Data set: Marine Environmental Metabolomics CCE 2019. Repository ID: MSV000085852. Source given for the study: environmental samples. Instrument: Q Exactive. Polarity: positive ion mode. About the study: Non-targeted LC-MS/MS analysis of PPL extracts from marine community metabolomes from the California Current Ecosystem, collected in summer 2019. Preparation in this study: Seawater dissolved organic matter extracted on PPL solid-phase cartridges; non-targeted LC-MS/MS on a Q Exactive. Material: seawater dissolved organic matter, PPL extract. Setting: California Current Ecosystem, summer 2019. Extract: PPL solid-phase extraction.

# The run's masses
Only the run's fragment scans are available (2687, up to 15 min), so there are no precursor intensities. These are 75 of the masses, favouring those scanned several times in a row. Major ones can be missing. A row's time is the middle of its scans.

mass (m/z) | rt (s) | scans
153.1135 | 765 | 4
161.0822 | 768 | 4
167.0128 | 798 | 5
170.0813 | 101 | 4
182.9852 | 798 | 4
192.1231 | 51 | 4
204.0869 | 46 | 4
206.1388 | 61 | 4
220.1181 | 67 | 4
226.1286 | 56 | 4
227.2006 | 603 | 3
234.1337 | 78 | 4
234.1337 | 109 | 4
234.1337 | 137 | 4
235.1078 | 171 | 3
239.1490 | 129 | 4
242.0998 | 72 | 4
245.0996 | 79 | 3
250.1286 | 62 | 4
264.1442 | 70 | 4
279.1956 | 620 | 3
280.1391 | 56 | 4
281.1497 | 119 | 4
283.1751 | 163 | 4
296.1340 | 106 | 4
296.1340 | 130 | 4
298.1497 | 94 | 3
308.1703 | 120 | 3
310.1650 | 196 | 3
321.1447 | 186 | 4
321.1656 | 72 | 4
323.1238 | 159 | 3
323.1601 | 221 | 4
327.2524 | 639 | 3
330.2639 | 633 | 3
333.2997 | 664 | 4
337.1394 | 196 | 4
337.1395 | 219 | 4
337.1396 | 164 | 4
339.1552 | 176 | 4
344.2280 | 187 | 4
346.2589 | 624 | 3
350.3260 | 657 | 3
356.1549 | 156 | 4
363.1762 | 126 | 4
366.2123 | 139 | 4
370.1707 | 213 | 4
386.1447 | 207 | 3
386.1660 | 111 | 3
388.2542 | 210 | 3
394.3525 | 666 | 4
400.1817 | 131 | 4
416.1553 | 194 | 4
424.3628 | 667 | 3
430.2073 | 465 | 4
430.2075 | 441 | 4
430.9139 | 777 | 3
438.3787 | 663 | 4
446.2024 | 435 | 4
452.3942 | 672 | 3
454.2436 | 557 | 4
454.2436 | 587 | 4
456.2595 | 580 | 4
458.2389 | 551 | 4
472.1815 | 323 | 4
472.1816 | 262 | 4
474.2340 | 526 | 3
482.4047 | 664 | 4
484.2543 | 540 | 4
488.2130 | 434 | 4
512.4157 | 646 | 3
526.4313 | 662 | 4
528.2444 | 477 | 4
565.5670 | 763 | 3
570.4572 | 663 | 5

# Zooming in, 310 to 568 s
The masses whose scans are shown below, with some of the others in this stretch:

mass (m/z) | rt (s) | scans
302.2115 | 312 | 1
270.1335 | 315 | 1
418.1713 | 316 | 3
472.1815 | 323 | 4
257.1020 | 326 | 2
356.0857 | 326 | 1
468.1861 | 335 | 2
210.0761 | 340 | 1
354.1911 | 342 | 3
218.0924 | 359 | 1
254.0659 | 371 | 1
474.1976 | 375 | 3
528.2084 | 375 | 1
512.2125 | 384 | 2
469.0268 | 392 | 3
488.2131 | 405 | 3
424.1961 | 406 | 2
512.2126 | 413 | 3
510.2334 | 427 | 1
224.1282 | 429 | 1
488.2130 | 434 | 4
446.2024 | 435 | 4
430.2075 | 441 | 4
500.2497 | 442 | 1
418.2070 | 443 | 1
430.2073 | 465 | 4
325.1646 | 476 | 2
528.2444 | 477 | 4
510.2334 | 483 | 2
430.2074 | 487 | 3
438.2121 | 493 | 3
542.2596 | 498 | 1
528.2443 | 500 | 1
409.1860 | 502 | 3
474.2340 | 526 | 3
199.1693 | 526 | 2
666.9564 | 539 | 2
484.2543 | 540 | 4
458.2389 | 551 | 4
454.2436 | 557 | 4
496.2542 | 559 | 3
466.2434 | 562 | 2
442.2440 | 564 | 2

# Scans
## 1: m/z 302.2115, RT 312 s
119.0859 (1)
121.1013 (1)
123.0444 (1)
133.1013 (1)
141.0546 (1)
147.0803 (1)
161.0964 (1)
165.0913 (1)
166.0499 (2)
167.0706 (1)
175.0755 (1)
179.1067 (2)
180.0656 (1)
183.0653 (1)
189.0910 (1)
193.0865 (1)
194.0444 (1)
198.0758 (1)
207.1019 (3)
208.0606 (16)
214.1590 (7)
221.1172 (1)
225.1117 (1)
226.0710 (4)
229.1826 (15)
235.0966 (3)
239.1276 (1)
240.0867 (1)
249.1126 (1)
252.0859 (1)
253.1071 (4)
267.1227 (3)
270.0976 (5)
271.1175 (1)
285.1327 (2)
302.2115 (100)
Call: By mass alone: 133.1013 C10H13+, 123.0444 C7H7O2+.

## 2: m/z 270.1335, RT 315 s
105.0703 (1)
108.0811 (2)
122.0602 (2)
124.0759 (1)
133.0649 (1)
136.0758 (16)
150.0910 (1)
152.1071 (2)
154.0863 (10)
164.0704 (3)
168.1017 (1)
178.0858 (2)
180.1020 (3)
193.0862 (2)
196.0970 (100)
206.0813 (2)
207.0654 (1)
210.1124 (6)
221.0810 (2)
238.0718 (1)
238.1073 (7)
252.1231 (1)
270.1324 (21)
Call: Composition C13H20NO5+; not identified further. Confidence 1.00.
Peak assignments:
  m/z 136.0758 C8H10NO+
  m/z 154.0863 C8H12NO2+
  m/z 196.0970 C10H14NO3+ loss of C3H6O2
  m/z 210.1124 C11H16NO3+ loss of C2H4O2
  m/z 238.1073 C12H16NO4+ loss of CH4O
  m/z 270.1324 C13H20NO5+ precursor

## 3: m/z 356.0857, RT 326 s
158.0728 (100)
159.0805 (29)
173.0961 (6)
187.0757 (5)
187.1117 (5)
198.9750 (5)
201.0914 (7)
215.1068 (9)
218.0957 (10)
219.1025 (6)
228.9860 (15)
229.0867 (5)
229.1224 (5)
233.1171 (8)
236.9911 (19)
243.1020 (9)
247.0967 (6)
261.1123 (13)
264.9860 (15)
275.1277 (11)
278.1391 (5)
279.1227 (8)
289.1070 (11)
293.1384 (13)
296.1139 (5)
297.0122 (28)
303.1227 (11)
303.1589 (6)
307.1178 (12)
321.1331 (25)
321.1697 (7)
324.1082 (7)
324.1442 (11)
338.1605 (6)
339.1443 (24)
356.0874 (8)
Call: Mass differences fit C3H9N to 297.0122.

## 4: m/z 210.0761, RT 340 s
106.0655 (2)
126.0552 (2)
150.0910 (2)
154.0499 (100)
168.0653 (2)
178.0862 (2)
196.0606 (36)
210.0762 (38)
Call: Composition C10H12NO4+; not identified further. Confidence 1.00.
Peak assignments:
  m/z 154.0499 C7H8NO3+ loss of C3H4O
  m/z 196.0606 C9H10NO4+ loss of CH2
  m/z 210.0762 C10H12NO4+ precursor

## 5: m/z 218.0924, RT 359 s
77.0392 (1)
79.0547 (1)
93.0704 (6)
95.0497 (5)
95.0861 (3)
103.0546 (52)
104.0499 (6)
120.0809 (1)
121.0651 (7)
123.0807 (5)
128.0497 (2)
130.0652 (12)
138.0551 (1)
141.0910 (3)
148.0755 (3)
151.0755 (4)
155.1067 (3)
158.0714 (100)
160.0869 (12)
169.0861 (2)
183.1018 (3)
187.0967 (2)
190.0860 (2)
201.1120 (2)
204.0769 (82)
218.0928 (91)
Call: Likely formula C11H11N3O2 ([M+H]+, ion C11H12N3O2+). Confidence 0.96. Likely class: Diazanaphthalenes.
Peak assignments:
  m/z 93.0704 C7H9+
  m/z 95.0497 C6H7O+
  m/z 103.0546 C8H7+
  m/z 104.0499 C7H6N+
  m/z 121.0651 C8H9O+ loss of C3H3N3O
  m/z 123.0807 C8H11O+ loss of C3HN3O
  m/z 130.0652 C9H8N+ loss of C2H4N2O2
  m/z 158.0714 C9H8N3+ loss of C2H4O2
  m/z 160.0869 C9H10N3+ loss of C2H2O2
  m/z 204.0769 C10H10N3O2+ loss of CH2
  m/z 218.0928 C11H12N3O2+ precursor
Structure candidates for C11H11N3O2 [M+H]+, most likely first:
  COC(=O)c1nnc2cc(C)c(C)cc2n1 (in silico) (14%)
  not listed (86%)

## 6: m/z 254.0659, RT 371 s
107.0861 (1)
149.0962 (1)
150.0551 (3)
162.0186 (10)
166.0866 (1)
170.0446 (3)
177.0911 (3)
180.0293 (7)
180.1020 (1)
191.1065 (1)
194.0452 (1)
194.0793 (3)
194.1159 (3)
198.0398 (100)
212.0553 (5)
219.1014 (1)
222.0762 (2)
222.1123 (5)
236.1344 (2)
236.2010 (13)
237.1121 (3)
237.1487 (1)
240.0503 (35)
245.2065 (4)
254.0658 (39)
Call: Likely formula C11H11NO6 ([M+H]+, ion C11H12NO6+). Confidence 0.95. Likely class: Pyridines and derivatives.
Peak assignments:
  m/z 180.0293 C8H6NO4+ loss of C3H6O2
  m/z 198.0398 C8H8NO5+ loss of C3H4O
  m/z 212.0553 C9H10NO5+ loss of C2H2O
  m/z 240.0503 C10H10NO6+ loss of CH2
  m/z 254.0658 C11H12NO6+ precursor
Structure candidates for C11H11NO6 [M+H]+, most likely first:
  trimethyl pyridine-2,4,6-tricarboxylate, COC(=O)c1cc(C(=O)OC)nc(C(=O)OC)c1 (42%)
  2-[2,6-bis(methoxycarbonyl)-4-pyridinyl]acetic acid, COC(=O)c1cc(CC(=O)O)cc(C(=O)OC)n1 (4%)
  dimethyl 4-acetyloxypyridine-2,6-dicarboxylate, COC(=O)c1cc(OC(C)=O)cc(C(=O)OC)n1 (4%)
  not listed (50%)

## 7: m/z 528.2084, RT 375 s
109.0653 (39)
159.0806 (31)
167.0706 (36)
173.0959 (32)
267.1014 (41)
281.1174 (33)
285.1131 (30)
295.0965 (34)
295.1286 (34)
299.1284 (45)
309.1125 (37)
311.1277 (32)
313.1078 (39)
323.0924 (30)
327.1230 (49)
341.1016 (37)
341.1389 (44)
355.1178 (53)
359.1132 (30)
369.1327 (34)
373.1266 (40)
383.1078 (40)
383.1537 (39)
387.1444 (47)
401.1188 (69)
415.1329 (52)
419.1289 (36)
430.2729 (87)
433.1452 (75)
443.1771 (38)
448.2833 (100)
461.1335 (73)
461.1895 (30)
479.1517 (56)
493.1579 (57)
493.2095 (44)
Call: Best ion formula, uncertain: C24H34NO12+. This scan alone may not settle the call.

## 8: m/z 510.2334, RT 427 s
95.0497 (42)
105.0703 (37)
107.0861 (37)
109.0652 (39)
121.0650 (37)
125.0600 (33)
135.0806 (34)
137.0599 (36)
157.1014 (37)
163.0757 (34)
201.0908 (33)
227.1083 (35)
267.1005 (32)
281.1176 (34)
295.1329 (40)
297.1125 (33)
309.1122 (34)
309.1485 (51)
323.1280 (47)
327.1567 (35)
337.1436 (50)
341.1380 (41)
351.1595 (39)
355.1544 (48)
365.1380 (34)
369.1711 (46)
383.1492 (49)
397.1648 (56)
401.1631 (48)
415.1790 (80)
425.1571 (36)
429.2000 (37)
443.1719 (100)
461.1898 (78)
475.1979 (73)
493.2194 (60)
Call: Composition C25H36NO10+; not identified further. Confidence 0.99.
Peak assignments:
  m/z 95.0497 C6H7O+
  m/z 105.0703 C8H9+
  m/z 107.0861 C8H11+
  m/z 109.0652 C7H9O+
  m/z 121.0650 C8H9O+
  m/z 125.0600 C7H9O2+
  m/z 135.0806 C9H11O+
  m/z 137.0599 C8H9O2+
  m/z 157.1014 C12H13+
  m/z 163.0757 C10H11O2+
  m/z 201.0908 C13H13O2+
  m/z 227.1083 C15H15O2+
  m/z 351.1595 C22H23O4+
  m/z 369.1711 C22H25O5+
  m/z 383.1492 C22H23O6+
  m/z 397.1648 C23H25O6+
  m/z 429.2000 C20H31NO9+•
  m/z 443.1719 C24H27O8+
  m/z 475.1979 C25H31O9+ loss of H2O + NH3

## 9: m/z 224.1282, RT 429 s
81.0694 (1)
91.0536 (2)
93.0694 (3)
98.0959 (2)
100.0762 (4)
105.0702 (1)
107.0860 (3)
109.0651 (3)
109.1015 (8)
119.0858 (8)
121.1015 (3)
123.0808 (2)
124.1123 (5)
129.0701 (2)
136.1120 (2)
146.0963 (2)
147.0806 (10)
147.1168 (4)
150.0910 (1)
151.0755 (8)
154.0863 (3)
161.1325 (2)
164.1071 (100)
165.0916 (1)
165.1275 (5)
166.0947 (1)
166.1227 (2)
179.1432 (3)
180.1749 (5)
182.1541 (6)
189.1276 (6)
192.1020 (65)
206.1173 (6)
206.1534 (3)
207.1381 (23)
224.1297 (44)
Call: Composition C12H18NO3+; not identified further. Confidence 1.00.
Peak assignments:
  m/z 100.0762 C5H10NO+
  m/z 109.1015 C8H13+
  m/z 119.0858 C9H11+
  m/z 124.1123 C8H14N+
  m/z 147.0806 C10H11O+ loss of C2H7NO2
  m/z 151.0755 C9H11O2+ loss of C3H7NO
  m/z 164.1071 C10H14NO+ loss of C2H4O2
  m/z 165.1275 C11H17O+ loss of CHNO2
  m/z 192.1020 C11H14NO2+ loss of CH4O
  m/z 224.1297 C12H18NO3+ precursor

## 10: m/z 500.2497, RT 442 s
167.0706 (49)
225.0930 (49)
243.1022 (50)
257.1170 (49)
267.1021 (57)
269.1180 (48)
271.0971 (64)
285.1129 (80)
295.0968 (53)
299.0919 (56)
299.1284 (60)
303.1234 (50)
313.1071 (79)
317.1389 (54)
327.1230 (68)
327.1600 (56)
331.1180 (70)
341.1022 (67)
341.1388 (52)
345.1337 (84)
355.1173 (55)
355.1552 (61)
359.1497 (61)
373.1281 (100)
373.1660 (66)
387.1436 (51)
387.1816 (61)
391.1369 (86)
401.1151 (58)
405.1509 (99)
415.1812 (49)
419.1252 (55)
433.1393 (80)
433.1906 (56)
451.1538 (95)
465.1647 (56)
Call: Best ion formula, uncertain: C24H38NO10+. Another ion of the same compound would help confirm this. Much of the strong signal is not assigned to this ion.

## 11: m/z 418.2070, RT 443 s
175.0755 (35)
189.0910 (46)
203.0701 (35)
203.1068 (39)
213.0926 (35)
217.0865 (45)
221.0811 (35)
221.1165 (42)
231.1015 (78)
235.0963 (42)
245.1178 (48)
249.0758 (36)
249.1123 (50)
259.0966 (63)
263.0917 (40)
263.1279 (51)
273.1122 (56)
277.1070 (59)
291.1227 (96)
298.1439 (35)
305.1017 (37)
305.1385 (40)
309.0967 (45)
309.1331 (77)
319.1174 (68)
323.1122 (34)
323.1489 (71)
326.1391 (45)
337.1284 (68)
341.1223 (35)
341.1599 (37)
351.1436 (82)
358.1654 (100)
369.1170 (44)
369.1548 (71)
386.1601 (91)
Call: Likely formula C19H28O9 ([M+NH4]+, ion C19H32NO9+).

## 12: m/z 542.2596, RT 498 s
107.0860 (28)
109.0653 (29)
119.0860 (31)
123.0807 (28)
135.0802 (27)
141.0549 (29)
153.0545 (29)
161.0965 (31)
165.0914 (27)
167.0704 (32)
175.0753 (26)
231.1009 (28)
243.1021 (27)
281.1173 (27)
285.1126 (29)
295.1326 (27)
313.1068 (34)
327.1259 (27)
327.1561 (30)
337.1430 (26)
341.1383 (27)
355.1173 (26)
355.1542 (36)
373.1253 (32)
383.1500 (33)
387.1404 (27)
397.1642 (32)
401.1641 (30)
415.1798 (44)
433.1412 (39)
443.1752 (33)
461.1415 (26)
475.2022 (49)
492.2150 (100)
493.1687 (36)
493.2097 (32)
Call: By mass alone: 141.0549 C7H9O3+, 123.0807 C8H11O+, 119.0860 C9H11+, 109.0653 C7H9O+, 107.0860 C8H11+.

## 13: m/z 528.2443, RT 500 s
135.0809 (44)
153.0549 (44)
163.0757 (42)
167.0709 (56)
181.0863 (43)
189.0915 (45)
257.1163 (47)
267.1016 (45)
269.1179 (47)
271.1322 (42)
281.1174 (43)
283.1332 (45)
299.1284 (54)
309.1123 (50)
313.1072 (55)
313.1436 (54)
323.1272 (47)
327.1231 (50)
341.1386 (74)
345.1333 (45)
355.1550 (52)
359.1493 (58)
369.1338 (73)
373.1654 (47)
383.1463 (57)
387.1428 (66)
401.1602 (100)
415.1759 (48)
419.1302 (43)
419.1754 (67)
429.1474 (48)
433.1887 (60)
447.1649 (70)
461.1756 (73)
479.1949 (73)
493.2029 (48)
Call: Best ion formula, uncertain: C25H38NO11+.

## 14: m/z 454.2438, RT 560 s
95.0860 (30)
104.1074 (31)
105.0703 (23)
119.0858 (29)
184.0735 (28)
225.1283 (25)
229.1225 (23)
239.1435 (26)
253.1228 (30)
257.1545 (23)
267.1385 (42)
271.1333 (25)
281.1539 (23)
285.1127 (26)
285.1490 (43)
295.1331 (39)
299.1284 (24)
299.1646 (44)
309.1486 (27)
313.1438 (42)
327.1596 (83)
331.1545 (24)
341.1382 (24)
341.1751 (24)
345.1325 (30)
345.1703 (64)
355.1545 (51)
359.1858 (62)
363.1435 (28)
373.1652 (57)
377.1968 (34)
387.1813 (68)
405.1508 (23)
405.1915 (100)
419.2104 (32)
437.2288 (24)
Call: Composition C23H36NO8+; not identified further. Confidence 1.00.
Peak assignments:
  m/z 95.0860 C7H11+
  m/z 105.0703 C8H9+
  m/z 119.0858 C9H11+
  m/z 225.1283 C16H17O+
  m/z 229.1225 C15H17O2+
  m/z 239.1435 C17H19O+
  m/z 257.1545 C17H21O2+
  m/z 327.1596 C20H23O4+
  m/z 341.1751 C21H25O4+
  m/z 345.1703 C20H25O5+
  m/z 355.1545 C21H23O5+
  m/z 359.1858 C21H27O5+
  m/z 373.1652 C21H25O6+
  m/z 377.1968 C21H29O6+ loss of C2H7NO2
  m/z 387.1813 C22H27O6+
  m/z 405.1915 C22H29O7+

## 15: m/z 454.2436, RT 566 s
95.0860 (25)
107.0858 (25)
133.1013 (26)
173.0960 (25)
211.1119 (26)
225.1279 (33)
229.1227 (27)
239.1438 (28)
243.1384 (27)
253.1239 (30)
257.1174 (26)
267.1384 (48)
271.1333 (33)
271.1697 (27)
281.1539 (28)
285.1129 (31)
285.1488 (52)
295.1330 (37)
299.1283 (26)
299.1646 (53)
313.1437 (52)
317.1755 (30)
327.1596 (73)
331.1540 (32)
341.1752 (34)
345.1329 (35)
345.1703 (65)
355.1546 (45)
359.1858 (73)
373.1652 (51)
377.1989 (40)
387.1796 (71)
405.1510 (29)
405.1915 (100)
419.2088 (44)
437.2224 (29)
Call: Likely formula C23H32O8 ([M+NH4]+, ion C23H36NO8+). Confidence 0.99.
Peak assignments:
  m/z 95.0860 C7H11+
  m/z 107.0858 C8H11+
  m/z 133.1013 C10H13+
  m/z 173.0960 C12H13O+
  m/z 211.1119 C15H15O+
  m/z 225.1279 C16H17O+
  m/z 229.1227 C15H17O2+
  m/z 239.1438 C17H19O+
  m/z 243.1384 C16H19O2+
  m/z 271.1697 C18H23O2+
  m/z 317.1755 C19H25O4+
  m/z 327.1596 C20H23O4+
  m/z 341.1752 C21H25O4+
  m/z 345.1703 C20H25O5+
  m/z 355.1546 C21H23O5+
  m/z 359.1858 C21H27O5+
  m/z 373.1652 C21H25O6+
  m/z 405.1915 C22H29O7+
  m/z 419.2088 C23H31O7+ loss of H2O + NH3

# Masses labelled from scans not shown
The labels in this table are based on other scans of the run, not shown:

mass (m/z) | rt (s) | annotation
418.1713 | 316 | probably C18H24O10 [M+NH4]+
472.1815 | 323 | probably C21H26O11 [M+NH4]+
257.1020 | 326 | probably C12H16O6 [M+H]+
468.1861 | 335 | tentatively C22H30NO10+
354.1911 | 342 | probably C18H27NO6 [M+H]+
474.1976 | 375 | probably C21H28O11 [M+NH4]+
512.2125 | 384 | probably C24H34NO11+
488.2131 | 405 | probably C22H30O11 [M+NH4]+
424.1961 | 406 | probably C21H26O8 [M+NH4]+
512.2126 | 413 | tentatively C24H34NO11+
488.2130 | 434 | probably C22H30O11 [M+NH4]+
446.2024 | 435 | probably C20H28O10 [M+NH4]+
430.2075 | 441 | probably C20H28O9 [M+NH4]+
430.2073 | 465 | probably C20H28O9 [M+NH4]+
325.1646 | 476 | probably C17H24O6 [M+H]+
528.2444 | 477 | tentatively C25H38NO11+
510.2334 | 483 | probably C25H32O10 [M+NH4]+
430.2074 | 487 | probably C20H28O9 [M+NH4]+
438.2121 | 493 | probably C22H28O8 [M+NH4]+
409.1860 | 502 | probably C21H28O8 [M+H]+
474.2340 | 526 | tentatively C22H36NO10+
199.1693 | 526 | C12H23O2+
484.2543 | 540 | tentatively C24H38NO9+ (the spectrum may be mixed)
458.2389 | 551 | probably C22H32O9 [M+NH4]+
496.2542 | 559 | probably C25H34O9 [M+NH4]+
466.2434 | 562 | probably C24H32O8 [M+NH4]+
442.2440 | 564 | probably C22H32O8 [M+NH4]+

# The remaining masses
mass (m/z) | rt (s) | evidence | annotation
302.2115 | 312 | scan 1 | unknown
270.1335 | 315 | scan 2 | C13H20NO5+
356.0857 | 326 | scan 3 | unknown
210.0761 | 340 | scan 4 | C10H12NO4+
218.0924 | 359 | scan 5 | probably C11H11N3O2 [M+H]+
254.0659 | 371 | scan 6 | probably C11H11NO6 [M+H]+
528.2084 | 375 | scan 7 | tentatively C24H34NO12+
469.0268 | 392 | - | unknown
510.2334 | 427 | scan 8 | C25H36NO10+
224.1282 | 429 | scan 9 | C12H18NO3+
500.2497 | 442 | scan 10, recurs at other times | tentatively C24H38NO10+ (the spectrum may be mixed) (perhaps background, or a peak's tail)
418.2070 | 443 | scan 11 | probably C19H28O9 [M+NH4]+
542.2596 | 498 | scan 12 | unknown
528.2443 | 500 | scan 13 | tentatively C25H38NO11+
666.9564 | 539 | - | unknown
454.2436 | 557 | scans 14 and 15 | probably C23H32O8 [M+NH4]+